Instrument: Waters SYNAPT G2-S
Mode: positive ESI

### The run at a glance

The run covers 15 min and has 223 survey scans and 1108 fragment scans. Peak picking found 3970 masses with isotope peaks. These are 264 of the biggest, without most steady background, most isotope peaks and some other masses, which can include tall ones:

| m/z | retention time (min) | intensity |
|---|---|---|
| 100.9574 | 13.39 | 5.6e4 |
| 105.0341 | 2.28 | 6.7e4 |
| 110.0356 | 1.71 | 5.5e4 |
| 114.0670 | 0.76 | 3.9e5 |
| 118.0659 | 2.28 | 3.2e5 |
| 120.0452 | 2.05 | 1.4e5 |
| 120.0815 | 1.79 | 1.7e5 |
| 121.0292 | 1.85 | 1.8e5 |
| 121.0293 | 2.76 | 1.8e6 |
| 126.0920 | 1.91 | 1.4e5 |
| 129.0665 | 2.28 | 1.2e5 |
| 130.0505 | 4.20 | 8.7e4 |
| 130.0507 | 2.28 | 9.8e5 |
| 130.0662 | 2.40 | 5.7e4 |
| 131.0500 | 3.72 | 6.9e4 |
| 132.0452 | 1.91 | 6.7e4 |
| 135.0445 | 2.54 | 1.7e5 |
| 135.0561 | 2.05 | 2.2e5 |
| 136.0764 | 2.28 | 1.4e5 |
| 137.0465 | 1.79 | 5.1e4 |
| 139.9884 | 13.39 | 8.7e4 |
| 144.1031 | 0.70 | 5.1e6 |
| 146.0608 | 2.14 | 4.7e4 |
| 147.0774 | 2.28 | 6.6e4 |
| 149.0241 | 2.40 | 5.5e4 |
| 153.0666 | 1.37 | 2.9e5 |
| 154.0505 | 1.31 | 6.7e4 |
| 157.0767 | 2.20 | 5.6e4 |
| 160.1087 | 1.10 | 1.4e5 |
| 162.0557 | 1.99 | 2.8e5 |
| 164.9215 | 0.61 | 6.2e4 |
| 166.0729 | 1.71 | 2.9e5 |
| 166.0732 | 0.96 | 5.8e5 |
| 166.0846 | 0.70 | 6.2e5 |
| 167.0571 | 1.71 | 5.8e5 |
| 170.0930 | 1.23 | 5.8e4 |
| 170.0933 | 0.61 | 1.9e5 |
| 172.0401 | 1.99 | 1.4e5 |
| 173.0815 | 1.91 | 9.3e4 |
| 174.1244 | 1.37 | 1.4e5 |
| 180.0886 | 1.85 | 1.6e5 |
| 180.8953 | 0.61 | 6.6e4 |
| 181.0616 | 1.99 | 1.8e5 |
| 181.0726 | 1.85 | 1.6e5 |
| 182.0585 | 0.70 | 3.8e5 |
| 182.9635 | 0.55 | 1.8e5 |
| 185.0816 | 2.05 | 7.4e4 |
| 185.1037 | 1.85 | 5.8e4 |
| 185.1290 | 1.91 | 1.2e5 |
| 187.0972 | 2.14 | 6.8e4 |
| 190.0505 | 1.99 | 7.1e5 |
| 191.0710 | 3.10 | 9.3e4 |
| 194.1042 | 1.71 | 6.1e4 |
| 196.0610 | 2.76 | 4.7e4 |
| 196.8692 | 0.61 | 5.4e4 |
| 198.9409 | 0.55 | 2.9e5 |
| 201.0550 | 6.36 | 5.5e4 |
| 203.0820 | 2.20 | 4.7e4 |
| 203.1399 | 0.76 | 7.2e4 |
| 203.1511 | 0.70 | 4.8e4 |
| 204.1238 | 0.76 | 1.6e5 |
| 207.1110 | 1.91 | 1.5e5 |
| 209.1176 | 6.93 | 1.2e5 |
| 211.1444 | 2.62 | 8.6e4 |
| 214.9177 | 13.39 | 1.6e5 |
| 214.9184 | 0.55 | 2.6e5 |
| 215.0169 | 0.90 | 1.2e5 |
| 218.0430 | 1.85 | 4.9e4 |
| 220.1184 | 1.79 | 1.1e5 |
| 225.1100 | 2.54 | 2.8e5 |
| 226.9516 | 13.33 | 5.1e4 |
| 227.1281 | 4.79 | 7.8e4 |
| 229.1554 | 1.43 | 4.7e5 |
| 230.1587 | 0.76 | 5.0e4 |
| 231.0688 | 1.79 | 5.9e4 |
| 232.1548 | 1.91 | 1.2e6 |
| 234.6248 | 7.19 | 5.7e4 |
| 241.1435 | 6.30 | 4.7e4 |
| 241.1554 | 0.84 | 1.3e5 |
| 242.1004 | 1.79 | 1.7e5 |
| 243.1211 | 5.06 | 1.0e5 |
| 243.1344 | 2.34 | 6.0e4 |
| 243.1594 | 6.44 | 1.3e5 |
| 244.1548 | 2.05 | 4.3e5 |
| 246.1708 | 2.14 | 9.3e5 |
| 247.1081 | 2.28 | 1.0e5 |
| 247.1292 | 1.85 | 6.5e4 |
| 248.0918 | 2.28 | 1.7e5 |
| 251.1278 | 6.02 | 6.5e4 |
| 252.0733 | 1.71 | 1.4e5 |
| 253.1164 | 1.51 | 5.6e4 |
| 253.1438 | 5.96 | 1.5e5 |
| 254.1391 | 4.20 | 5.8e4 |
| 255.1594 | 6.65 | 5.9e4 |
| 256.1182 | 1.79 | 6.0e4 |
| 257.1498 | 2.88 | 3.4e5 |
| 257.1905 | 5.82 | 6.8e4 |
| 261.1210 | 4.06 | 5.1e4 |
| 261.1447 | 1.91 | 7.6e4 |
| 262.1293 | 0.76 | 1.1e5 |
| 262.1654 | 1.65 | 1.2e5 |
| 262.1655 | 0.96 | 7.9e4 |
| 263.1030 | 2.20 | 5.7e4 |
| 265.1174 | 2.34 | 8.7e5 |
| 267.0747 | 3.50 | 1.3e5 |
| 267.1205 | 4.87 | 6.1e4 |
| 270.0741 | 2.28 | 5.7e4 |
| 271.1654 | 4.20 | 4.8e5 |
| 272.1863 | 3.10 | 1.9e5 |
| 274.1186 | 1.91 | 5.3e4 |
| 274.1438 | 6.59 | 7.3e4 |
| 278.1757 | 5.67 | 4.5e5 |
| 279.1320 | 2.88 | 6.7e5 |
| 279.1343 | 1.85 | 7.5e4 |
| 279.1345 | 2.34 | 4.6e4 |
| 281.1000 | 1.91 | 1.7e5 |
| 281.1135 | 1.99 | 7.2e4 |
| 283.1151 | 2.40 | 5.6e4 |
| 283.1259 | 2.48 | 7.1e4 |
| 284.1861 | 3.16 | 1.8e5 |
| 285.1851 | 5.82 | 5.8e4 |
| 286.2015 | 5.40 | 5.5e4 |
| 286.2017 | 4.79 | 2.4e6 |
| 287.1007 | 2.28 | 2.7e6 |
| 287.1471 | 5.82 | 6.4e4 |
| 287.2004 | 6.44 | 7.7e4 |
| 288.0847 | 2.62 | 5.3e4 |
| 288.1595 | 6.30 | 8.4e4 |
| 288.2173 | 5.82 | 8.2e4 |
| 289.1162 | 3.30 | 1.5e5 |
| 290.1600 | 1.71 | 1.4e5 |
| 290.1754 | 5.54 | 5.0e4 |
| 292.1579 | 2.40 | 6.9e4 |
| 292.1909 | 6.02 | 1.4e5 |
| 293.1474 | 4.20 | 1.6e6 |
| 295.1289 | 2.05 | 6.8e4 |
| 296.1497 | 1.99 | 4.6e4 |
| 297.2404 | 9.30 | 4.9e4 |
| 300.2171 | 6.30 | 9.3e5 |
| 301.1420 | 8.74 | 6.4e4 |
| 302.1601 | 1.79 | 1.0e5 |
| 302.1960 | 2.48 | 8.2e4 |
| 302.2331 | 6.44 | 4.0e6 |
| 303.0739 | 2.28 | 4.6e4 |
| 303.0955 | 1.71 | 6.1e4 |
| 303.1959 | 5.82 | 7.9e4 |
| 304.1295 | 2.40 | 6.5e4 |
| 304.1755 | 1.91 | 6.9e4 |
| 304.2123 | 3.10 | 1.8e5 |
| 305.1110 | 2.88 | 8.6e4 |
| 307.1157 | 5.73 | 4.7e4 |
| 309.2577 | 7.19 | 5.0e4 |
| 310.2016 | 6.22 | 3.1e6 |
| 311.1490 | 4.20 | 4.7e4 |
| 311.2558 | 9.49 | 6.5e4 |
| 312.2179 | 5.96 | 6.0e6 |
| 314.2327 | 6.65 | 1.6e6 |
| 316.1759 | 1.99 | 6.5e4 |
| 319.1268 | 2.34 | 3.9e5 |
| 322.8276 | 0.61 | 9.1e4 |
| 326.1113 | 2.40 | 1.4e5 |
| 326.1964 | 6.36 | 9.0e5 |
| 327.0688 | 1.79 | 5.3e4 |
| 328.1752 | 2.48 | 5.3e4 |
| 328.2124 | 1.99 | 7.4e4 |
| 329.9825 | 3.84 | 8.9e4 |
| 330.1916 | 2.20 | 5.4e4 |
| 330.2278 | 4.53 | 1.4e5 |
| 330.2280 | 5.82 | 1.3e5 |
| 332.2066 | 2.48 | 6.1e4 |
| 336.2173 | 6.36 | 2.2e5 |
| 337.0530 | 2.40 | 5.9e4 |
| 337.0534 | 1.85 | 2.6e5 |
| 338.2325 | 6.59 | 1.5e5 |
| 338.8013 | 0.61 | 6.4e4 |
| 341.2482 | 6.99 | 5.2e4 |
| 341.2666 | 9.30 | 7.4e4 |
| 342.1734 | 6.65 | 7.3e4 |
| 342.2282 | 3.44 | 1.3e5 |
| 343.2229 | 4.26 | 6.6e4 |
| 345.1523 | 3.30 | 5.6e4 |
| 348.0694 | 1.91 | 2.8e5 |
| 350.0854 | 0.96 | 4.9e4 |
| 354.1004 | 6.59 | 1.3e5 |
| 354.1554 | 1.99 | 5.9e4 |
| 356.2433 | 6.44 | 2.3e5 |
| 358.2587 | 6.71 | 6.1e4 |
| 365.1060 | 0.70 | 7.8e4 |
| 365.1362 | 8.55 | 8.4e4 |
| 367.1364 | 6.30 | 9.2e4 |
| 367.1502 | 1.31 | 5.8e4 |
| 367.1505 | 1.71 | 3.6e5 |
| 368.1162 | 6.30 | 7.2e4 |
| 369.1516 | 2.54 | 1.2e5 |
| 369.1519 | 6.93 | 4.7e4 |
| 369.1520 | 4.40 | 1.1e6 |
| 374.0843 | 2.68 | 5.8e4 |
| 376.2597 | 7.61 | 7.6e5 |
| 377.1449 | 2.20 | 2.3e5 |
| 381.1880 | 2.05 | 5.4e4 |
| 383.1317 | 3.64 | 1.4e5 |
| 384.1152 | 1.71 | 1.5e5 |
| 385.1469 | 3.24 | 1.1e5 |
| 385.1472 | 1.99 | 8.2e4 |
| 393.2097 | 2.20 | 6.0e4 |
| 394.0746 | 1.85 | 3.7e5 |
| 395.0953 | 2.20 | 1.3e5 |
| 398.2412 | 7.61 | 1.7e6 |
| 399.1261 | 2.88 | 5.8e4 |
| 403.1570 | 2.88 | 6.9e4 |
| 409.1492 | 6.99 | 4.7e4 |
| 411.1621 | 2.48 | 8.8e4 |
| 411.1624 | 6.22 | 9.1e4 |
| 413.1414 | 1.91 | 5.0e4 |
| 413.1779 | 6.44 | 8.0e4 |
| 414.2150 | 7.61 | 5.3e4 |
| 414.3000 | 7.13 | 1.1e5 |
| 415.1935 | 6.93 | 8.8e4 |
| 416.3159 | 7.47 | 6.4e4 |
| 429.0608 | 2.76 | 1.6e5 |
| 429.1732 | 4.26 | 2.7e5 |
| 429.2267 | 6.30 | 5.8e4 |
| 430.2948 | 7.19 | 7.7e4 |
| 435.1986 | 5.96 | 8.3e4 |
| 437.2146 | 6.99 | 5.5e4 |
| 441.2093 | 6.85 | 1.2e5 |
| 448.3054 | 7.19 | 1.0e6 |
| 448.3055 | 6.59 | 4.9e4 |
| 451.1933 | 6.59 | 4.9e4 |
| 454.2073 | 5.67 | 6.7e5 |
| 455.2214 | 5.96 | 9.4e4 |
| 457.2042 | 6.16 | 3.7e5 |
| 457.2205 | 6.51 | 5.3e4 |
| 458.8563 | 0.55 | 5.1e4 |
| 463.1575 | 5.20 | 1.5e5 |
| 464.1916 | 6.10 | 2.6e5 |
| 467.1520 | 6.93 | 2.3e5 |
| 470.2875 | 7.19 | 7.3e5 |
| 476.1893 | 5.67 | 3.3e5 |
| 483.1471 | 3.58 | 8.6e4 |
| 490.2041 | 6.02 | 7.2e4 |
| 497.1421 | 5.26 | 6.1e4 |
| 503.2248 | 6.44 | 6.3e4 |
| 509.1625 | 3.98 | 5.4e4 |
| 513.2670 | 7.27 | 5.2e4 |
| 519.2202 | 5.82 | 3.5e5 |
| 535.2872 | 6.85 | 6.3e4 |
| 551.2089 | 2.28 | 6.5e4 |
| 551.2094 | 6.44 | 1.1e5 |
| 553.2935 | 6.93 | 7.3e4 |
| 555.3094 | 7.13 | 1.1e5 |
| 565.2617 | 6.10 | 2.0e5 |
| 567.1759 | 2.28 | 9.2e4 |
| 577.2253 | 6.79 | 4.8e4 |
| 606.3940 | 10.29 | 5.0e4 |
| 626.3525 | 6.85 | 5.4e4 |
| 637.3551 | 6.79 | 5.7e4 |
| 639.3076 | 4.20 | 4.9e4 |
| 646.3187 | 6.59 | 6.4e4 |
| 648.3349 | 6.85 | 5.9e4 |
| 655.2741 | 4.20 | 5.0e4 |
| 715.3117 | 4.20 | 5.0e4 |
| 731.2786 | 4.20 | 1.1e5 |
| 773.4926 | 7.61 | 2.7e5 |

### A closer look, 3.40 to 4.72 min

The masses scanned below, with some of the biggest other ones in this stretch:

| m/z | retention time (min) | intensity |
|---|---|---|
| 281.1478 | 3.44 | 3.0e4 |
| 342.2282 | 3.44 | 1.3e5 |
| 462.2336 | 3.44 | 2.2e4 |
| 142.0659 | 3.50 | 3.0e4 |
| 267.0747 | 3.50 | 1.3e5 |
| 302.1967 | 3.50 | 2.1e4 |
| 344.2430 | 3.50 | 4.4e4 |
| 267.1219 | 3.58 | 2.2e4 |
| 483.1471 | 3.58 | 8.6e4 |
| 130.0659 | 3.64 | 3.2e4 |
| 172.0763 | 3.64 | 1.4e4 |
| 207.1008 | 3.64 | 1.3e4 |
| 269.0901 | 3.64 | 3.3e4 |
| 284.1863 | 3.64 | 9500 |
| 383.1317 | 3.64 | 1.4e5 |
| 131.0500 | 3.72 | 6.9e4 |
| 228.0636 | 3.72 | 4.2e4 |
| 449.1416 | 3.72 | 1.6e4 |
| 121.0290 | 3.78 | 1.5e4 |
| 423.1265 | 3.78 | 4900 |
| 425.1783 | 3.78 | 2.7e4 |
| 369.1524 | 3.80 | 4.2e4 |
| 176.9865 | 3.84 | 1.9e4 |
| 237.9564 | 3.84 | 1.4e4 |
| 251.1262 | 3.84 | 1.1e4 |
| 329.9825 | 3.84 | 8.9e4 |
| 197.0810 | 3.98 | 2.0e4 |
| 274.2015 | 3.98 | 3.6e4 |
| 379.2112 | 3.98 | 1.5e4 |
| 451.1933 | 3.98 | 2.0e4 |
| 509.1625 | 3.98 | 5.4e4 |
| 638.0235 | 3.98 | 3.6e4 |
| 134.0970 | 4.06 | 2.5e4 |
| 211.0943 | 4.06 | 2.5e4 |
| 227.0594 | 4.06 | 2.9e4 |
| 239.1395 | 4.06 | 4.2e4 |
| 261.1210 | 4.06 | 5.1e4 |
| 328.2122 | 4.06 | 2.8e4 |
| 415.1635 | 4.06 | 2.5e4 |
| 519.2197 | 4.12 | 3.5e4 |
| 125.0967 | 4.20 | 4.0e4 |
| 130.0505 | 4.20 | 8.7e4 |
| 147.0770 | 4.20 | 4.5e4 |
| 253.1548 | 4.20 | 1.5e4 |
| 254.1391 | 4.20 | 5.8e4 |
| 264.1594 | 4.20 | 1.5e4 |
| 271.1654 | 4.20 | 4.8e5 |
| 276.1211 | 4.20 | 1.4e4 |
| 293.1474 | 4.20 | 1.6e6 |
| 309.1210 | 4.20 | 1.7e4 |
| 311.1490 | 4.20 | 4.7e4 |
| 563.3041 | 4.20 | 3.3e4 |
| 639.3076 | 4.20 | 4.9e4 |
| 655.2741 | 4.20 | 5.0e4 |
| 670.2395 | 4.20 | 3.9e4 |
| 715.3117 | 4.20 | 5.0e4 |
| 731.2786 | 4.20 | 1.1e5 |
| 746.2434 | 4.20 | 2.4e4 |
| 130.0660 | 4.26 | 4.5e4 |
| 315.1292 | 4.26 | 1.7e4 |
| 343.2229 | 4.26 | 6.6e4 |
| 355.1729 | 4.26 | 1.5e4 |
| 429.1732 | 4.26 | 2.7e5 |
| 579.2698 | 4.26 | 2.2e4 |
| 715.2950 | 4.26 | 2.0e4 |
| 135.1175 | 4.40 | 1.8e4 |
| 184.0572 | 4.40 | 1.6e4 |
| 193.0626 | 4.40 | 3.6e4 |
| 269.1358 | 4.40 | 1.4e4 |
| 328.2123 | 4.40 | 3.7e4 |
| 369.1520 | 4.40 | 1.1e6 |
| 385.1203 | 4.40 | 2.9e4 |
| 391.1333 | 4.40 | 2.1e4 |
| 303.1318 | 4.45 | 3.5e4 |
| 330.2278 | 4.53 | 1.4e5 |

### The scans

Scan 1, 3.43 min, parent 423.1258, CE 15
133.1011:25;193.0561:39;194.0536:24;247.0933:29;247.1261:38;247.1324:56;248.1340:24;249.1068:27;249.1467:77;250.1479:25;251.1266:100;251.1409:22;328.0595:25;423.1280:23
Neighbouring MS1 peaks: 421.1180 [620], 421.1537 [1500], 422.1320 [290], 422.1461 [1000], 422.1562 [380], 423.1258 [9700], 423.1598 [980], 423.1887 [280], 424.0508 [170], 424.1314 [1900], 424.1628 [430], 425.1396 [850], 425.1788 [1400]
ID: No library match. No formula scored well. Neutral losses: C6H8O6 to 247.0933. Small ions: 133.1011 C10H13+.

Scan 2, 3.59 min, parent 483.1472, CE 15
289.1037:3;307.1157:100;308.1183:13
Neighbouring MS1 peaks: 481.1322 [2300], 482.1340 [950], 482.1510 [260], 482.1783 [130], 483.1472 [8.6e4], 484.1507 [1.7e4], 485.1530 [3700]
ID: Tentative composition C20H28NaO12+. Estimated probability 0.76.
Fragment ions:
  307.1157 = C14H20NaO6+ loss of C6H8O6

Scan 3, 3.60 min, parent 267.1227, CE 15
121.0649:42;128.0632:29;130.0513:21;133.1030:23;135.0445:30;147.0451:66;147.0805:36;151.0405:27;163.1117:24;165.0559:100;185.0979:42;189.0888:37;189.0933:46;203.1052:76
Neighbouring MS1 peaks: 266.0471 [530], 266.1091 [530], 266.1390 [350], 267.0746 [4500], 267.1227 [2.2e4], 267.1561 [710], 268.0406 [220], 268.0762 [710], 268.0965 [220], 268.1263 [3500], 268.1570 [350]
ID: C14H19O5+; most likely C14H18O5 as [M+H]+. No structure assigned. Estimated probability 0.83.
Fragment ions:
  121.0649 = C8H9O+ loss of C6H10O4
  135.0445 = C8H7O2+ loss of C6H12O3
  147.0451 = C9H7O2+ loss of C5H12O3
  147.0805 = C10H11O+ loss of C4H8O4
  151.0405 = C8H7O3+ loss of C6H12O2
  163.1117 = C11H15O+ loss of C3H4O4
  165.0559 = C9H9O3+ loss of C5H10O2
  185.0979 = C13H13O+
  203.1052 = C13H15O2+ loss of CH2O2 + H2O

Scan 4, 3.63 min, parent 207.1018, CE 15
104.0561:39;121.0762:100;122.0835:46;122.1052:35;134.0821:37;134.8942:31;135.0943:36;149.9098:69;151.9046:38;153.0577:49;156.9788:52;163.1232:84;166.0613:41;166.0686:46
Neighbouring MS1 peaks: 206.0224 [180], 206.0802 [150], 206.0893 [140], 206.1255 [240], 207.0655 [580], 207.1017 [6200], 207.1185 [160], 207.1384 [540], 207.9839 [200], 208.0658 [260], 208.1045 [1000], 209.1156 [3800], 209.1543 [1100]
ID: Tentative composition C12H15O3+. This scan alone may not settle the call. Some main peaks are unassigned, so the spectrum may be mixed.

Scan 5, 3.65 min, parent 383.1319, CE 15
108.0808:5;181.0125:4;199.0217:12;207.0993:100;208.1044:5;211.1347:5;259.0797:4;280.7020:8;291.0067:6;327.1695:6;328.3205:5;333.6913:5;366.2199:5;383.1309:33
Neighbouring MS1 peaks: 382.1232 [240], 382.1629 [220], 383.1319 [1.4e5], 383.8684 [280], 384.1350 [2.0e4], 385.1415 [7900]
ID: C16H24NaO9+; most likely C16H24O9 as [M+Na]+. No structure assigned. This scan alone may not settle the call. Estimated probability 0.75.
Fragment ions:
  199.0217 = C6H8NaO6+ loss of C10H16O3
  207.0993 = C10H16NaO3+ loss of C6H8O6
  211.1347 = C12H19O3+ loss of C4H5NaO6
  383.1309 = C16H24NaO9+ (precursor)

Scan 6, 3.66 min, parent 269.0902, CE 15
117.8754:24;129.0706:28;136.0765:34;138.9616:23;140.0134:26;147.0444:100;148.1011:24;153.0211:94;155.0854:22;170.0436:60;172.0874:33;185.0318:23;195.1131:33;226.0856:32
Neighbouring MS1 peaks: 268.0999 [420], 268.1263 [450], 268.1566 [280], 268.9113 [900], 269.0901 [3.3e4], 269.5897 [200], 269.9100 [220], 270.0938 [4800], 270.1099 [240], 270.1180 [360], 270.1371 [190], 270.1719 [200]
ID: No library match. No formula scored well. Neutral losses: HNCO to 226.0856. Small ions: 129.0706 C10H9+.

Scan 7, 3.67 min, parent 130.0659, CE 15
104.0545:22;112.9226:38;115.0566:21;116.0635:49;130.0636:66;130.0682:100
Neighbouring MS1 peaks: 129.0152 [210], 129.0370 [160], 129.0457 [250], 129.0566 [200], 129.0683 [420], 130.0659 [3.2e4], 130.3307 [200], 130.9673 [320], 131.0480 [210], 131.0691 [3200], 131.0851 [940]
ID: Ion formula C9H8N+; adduct and structure open. This scan alone may not settle the call.

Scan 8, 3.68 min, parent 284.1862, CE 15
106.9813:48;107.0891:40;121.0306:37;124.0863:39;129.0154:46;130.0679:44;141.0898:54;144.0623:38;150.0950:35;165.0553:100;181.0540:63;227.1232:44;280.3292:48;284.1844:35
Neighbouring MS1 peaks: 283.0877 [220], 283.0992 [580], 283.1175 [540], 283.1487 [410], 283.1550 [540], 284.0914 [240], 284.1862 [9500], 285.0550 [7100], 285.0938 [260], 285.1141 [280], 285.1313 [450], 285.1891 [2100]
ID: Tentative composition C15H26NO4+. This scan alone may not settle the call. Some main peaks are unassigned, so the spectrum may be mixed.

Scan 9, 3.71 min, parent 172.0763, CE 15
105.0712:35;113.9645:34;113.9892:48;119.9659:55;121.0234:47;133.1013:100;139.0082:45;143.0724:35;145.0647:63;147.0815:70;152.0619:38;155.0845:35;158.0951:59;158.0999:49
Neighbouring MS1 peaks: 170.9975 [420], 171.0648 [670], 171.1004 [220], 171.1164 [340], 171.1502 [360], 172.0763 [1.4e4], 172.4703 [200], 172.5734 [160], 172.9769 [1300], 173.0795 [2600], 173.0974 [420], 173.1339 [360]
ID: Ion formula C11H10NO+; adduct and structure open. This scan alone may not settle the call. Some main peaks are unassigned, so the spectrum may be mixed.

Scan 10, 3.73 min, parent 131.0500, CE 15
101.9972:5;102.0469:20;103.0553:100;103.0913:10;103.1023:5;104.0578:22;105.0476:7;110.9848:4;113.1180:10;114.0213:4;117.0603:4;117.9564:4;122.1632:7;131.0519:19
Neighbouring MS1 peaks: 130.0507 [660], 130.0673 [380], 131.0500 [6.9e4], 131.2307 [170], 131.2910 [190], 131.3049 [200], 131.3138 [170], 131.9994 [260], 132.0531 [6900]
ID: Ion formula C9H7O+; adduct and structure open. This scan alone may not settle the call. Estimated probability 0.98.
Fragment ions:
  103.0553 = C8H7+ loss of CO

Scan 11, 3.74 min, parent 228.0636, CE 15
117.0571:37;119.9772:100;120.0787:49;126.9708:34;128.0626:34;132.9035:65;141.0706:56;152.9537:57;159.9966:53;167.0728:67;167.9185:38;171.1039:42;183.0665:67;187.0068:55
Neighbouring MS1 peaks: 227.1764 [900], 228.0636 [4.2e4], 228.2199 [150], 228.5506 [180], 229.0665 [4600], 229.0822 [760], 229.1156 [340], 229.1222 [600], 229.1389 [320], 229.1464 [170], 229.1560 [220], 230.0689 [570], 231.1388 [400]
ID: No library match. No formula scored well.

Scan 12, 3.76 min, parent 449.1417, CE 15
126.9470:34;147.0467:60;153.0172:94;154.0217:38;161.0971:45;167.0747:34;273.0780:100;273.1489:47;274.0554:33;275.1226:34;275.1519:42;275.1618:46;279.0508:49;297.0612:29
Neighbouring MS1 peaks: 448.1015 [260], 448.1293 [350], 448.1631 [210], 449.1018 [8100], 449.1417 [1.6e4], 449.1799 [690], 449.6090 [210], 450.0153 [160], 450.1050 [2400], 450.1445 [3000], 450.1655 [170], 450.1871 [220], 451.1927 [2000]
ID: Tentative composition C20H26NaO10+. This scan alone may not settle the call.

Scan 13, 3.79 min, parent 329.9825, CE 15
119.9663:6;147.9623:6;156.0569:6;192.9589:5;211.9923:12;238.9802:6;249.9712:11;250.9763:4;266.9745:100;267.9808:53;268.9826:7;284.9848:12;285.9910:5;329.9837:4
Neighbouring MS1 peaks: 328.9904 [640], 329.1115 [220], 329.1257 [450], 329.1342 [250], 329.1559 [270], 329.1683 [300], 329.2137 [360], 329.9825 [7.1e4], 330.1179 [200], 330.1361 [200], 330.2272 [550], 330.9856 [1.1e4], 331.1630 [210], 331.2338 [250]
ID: Likely inorganic or metal-containing ion. Estimated probability 0.80.

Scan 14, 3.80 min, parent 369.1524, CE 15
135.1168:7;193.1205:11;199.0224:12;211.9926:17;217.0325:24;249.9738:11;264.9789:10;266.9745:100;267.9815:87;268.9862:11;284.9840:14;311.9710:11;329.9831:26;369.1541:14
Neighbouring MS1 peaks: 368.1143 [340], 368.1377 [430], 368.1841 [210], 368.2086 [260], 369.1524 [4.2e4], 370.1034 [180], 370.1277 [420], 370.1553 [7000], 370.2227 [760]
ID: Tentative composition C16H26NaO8+. This scan alone may not settle the call. Some main peaks are unassigned, so the spectrum may be mixed.

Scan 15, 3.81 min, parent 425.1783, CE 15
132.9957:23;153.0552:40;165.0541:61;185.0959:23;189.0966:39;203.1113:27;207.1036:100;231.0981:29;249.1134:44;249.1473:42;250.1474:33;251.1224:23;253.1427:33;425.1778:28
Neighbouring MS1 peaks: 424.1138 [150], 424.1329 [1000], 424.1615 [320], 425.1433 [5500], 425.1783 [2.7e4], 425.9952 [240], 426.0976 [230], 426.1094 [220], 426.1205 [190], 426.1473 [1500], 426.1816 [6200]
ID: Tentative composition C21H29O9+. The call may need more than this one scan.

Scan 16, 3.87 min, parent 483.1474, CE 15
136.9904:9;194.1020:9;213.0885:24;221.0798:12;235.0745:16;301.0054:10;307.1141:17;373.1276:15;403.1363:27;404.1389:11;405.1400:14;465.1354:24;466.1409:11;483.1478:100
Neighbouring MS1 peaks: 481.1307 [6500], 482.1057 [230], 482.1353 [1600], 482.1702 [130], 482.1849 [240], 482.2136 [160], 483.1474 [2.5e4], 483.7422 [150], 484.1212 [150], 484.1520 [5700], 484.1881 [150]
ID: Tentative composition C20H28NaO12+. This scan alone may not settle the call. Estimated probability 0.75.
Fragment ions:
  213.0885 = C12H14NaO2+
  307.1141 = C14H20NaO6+ loss of C6H8O6
  373.1276 = C18H22NaO7+ loss of C2H6O5
  403.1363 = C19H24NaO8+ loss of CH4O4
  465.1354 = C20H26NaO11+ loss of H2O
  483.1478 = C20H28NaO12+ (precursor)

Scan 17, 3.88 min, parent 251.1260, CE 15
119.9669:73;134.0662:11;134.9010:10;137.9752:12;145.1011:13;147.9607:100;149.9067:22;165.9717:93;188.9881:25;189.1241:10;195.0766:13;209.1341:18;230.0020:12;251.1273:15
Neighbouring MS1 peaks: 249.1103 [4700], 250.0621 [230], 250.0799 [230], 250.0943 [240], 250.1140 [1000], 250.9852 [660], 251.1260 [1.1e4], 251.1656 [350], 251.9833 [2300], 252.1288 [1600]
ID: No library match. No formula scored well. Small ions: 145.1011 C11H13+.

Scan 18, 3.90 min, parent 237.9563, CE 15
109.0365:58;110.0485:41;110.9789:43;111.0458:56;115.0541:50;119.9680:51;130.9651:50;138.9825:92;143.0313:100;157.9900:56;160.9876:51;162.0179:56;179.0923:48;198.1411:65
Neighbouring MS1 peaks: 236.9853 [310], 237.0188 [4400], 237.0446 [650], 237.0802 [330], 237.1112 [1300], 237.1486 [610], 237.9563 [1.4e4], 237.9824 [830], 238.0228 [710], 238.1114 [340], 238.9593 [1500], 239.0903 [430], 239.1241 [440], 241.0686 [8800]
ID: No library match. No formula scored well. Neutral losses: HPO3 to 157.9900.

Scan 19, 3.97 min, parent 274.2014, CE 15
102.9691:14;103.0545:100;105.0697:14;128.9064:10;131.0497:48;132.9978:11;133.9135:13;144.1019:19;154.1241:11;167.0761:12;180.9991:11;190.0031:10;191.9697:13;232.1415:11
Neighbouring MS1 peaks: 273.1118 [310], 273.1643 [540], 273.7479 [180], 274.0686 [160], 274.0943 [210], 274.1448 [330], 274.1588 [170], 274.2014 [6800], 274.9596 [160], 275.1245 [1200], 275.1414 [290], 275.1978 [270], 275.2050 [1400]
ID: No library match. No formula scored well. Small ions: 154.1241 C9H16NO+.

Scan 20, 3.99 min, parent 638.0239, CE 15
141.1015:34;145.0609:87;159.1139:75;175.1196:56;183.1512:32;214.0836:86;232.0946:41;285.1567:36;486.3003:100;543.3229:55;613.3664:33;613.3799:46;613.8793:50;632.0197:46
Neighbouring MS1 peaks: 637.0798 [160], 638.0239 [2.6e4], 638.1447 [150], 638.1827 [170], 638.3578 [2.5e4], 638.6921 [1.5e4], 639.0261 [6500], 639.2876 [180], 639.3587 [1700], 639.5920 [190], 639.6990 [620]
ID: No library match. No formula scored well. The spectrum may be mixed.

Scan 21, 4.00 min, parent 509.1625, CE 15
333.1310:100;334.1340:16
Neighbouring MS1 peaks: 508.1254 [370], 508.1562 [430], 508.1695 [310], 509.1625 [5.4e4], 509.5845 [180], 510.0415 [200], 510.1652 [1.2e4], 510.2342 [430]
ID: Tentative composition C22H30NaO12+. Estimated probability 0.85.
Fragment ions:
  333.1310 = C16H22NaO6+ loss of C6H8O6

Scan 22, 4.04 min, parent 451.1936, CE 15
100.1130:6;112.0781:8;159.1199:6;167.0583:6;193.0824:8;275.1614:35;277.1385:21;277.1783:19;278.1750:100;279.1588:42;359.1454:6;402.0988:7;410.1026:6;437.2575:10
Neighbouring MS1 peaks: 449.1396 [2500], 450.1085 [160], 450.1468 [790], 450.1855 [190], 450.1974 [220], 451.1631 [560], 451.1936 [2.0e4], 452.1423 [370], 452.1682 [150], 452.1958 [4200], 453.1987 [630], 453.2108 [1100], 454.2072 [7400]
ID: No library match. No formula scored well. Neutral losses: C6H8O6 to 275.1614. Small ions: 100.1130 C6H14N+.

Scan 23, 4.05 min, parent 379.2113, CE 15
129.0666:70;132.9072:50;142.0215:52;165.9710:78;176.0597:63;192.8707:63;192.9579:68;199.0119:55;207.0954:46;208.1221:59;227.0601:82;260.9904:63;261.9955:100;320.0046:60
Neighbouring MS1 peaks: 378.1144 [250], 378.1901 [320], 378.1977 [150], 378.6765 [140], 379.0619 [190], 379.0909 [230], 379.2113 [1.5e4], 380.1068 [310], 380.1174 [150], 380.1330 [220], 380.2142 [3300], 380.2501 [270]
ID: Tentative composition C21H31O6+. This scan alone may not settle the call. Some main peaks are unassigned, so the spectrum may be mixed.

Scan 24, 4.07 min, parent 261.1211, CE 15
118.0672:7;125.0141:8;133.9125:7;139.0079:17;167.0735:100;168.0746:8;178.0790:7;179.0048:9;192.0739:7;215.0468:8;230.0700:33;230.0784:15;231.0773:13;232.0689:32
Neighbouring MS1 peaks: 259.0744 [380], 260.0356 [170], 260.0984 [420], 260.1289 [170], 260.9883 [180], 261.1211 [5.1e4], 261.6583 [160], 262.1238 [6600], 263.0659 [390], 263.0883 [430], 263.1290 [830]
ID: C12H18N2NaO3+; most likely C12H18N2O3 as [M+Na]+. No structure assigned. This ion alone may not settle the call. Estimated probability 0.90.
Fragment ions:
  230.0784 = C11H13NNaO3+ loss of CH5N

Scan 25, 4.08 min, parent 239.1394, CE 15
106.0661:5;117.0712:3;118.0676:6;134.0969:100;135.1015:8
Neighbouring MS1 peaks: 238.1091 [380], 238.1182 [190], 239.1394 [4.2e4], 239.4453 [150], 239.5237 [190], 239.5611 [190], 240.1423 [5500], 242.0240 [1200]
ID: Comes out with scan 24, and the two masses fit one molecule, C12H18N2O3, as [M+Na]+ there and [M+H]+ here. The ion is then C12H19N2O3+.
Fragment ions:
  106.0661 = C7H8N+ loss of C5H11NO3
  134.0969 = C9H12N+ loss of C3H7NO3

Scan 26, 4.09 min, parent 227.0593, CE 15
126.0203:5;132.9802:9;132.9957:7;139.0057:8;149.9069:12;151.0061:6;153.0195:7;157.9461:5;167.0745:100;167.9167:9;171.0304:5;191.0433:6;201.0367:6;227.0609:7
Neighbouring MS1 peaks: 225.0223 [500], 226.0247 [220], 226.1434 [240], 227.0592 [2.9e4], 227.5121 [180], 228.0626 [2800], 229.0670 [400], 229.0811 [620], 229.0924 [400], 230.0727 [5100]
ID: Tentative composition C8H11N4O2S+. This scan alone may not settle the call. Some main peaks are unassigned, so the spectrum may be mixed.

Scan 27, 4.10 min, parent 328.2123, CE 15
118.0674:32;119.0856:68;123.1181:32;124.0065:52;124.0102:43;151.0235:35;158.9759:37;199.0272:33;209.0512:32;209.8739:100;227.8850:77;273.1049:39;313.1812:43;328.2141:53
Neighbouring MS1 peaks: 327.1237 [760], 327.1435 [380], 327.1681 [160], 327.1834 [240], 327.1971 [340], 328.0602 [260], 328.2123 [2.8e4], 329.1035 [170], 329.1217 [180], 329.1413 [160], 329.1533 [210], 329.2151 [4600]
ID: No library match. No formula scored well. Small ions: 123.1181 C9H15+, 119.0856 C9H11+.

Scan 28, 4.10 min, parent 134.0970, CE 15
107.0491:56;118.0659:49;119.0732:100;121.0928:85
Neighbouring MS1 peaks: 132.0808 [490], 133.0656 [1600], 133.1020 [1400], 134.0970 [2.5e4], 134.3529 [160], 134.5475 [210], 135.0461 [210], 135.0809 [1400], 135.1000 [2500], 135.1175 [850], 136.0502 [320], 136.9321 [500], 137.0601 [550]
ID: Ion formula C9H12N+; adduct and structure open. Estimated probability 0.98.
Fragment ions:
  118.0659 = C8H8N+ loss of CH4

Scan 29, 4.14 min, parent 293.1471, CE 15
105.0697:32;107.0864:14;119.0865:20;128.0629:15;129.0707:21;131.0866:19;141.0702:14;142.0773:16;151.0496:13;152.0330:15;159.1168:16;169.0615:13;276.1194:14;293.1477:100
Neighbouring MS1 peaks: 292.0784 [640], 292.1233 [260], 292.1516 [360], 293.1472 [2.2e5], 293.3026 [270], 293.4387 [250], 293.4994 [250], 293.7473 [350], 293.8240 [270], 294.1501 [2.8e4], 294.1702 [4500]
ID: C13H22N2NaO4+; most likely C13H22N2O4 as [M+Na]+. No structure assigned. This ion alone may not settle the call. Estimated probability 0.72.
Fragment ions:
  105.0697 = C8H9+ loss of C5H13N2NaO4
  107.0864 = C8H11+ loss of C5H11N2NaO4
  119.0865 = C9H11+ loss of C4H11N2NaO4
  129.0707 = C10H9+
  131.0866 = C10H11+
  141.0702 = C11H9+
  151.0496 = C7H7N2O2+
  159.1168 = C12H15+
  276.1194 = C13H19NNaO4+ loss of NH3
  293.1477 = C13H22N2NaO4+ (precursor)

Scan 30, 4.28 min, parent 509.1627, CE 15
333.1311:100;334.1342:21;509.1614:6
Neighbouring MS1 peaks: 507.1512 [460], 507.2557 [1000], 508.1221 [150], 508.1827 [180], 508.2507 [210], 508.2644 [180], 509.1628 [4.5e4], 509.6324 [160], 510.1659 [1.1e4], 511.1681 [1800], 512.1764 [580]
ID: Tentative composition C22H30NaO12+. Estimated probability 0.85.
Fragment ions:
  333.1311 = C16H22NaO6+ loss of C6H8O6
  509.1614 = C22H30NaO12+ (precursor)

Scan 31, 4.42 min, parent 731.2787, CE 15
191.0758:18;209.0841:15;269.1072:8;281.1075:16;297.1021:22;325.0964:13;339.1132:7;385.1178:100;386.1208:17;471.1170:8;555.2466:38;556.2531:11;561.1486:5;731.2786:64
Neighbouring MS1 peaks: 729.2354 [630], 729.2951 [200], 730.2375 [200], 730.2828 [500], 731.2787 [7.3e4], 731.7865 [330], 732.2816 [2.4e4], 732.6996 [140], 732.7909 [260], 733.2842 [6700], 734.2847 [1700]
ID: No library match. Formula candidates: C30H53O16P2+ 0.45. Neutral losses: C6H8O6 to 555.2466.

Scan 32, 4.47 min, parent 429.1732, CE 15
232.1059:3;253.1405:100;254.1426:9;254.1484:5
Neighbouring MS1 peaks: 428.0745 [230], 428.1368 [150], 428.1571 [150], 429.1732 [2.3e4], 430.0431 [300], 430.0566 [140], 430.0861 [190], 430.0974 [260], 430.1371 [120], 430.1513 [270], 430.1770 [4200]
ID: Ion formula C18H30NaO10+; adduct and structure open. This scan alone may not settle the call. Estimated probability 0.96.
Fragment ions:
  253.1405 = C12H22NaO4+ loss of C6H8O6

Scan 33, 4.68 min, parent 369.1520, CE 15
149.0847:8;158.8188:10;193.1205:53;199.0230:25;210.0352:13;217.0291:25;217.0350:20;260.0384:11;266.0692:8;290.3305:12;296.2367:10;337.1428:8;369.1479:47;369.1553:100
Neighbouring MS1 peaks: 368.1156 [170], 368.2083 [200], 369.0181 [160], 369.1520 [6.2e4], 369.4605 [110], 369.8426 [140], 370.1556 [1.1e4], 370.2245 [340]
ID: Tentative composition C16H26NaO8+.

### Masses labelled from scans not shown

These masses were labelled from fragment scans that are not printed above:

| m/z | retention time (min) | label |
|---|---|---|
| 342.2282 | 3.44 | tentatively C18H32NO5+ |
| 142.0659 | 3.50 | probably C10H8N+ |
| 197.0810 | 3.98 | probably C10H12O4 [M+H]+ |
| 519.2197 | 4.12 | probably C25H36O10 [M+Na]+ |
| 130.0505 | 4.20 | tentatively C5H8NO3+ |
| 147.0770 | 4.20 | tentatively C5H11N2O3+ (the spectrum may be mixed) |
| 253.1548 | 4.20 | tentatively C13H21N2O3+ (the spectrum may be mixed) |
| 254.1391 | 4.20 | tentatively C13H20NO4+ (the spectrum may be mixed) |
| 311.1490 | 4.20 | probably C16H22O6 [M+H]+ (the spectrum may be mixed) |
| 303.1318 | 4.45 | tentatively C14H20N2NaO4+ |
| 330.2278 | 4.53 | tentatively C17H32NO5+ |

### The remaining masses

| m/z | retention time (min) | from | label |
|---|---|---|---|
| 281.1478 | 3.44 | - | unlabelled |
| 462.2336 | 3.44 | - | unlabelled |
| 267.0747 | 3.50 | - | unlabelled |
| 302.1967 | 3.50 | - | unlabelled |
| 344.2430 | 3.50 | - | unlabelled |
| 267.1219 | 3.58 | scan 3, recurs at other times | probably C14H18O5 [M+H]+ (perhaps background, or a peak's tail) |
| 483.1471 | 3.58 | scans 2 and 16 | tentatively C20H28NaO12+ |
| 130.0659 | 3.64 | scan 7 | probably C9H8N+ |
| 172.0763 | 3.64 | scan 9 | probably C11H10NO+ (the spectrum may be mixed) |
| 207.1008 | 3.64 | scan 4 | tentatively C12H15O3+ (the spectrum may be mixed) |
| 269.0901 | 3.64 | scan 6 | unlabelled |
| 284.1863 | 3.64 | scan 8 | tentatively C15H26NO4+ (the spectrum may be mixed) |
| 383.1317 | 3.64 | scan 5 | probably C16H24O9 [M+Na]+ |
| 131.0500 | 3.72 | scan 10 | probably C9H7O+ |
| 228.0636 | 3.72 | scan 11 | unlabelled |
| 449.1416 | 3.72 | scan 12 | tentatively C20H26NaO10+ |
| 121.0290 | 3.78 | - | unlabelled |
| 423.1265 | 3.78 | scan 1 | unlabelled |
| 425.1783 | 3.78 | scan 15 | tentatively C21H29O9+ |
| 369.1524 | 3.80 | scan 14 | tentatively C16H26NaO8+ (the spectrum may be mixed) |
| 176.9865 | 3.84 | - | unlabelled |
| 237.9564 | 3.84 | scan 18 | unlabelled |
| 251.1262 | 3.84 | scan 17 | unlabelled |
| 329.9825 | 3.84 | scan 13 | probably an inorganic or metal-containing ion |
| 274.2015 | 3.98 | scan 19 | unlabelled |
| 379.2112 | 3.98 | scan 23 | tentatively C21H31O6+ (the spectrum may be mixed) |
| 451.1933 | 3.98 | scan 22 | unlabelled |
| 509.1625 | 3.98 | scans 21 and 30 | tentatively C22H30NaO12+ |
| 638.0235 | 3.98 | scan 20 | unlabelled |
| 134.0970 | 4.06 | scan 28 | C9H12N+ |
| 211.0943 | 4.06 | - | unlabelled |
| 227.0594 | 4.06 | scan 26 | tentatively C8H11N4O2S+ (the spectrum may be mixed) |
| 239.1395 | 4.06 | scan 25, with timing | probably [M+H]+ of the molecule that gives 261.1210 (C12H18N2O3) |
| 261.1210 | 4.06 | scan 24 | probably C12H18N2O3 [M+Na]+ |
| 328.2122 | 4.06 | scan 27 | unlabelled |
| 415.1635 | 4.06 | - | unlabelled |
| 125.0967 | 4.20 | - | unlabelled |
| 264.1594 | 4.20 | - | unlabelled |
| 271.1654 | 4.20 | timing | probably [M+H]+ of the molecule that gives 293.1474 (C13H22N2O4) |
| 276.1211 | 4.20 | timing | probably an in-source fragment of the molecule that gives 293.1474 (C13H22N2O4) |
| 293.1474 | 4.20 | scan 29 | probably C13H22N2O4 [M+Na]+ |
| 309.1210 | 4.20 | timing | probably [M+K]+ of the molecule that gives 293.1474 (C13H22N2O4) |
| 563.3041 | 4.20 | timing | probably [2M+Na]+ of the molecule that gives 293.1474 (C13H22N2O4) |
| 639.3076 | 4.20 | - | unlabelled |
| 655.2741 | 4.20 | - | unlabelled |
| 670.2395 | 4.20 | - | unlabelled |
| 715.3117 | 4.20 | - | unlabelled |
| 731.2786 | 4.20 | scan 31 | unlabelled |
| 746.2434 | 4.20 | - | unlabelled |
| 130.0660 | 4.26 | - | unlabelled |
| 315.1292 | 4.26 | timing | probably [M+2Na-H]+ of the molecule that gives 293.1474 (C13H22N2O4) |
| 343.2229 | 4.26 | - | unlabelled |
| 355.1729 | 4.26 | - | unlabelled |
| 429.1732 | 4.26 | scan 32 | probably C18H30NaO10+ |
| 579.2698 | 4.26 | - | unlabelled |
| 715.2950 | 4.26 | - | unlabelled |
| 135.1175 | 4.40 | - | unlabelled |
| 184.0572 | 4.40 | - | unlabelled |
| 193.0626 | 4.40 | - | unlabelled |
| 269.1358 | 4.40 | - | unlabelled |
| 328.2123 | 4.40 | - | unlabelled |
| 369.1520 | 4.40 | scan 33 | tentatively C16H26NaO8+ |
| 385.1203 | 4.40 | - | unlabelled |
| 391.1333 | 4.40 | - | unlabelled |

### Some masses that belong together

- At 4.06 min, 2 masses probably come from one molecule, C12H18N2O3: 261.1210 [M+Na]+ and 239.1395 [M+H]+.
- At 4.20 min, 6 masses probably come from one molecule, C13H22N2O4: 293.1474 [M+Na]+, 271.1654 [M+H]+, 309.1210 [M+K]+, 315.1292 [M+2Na-H]+, 563.3041 [2M+Na]+ and 276.1211 fragment.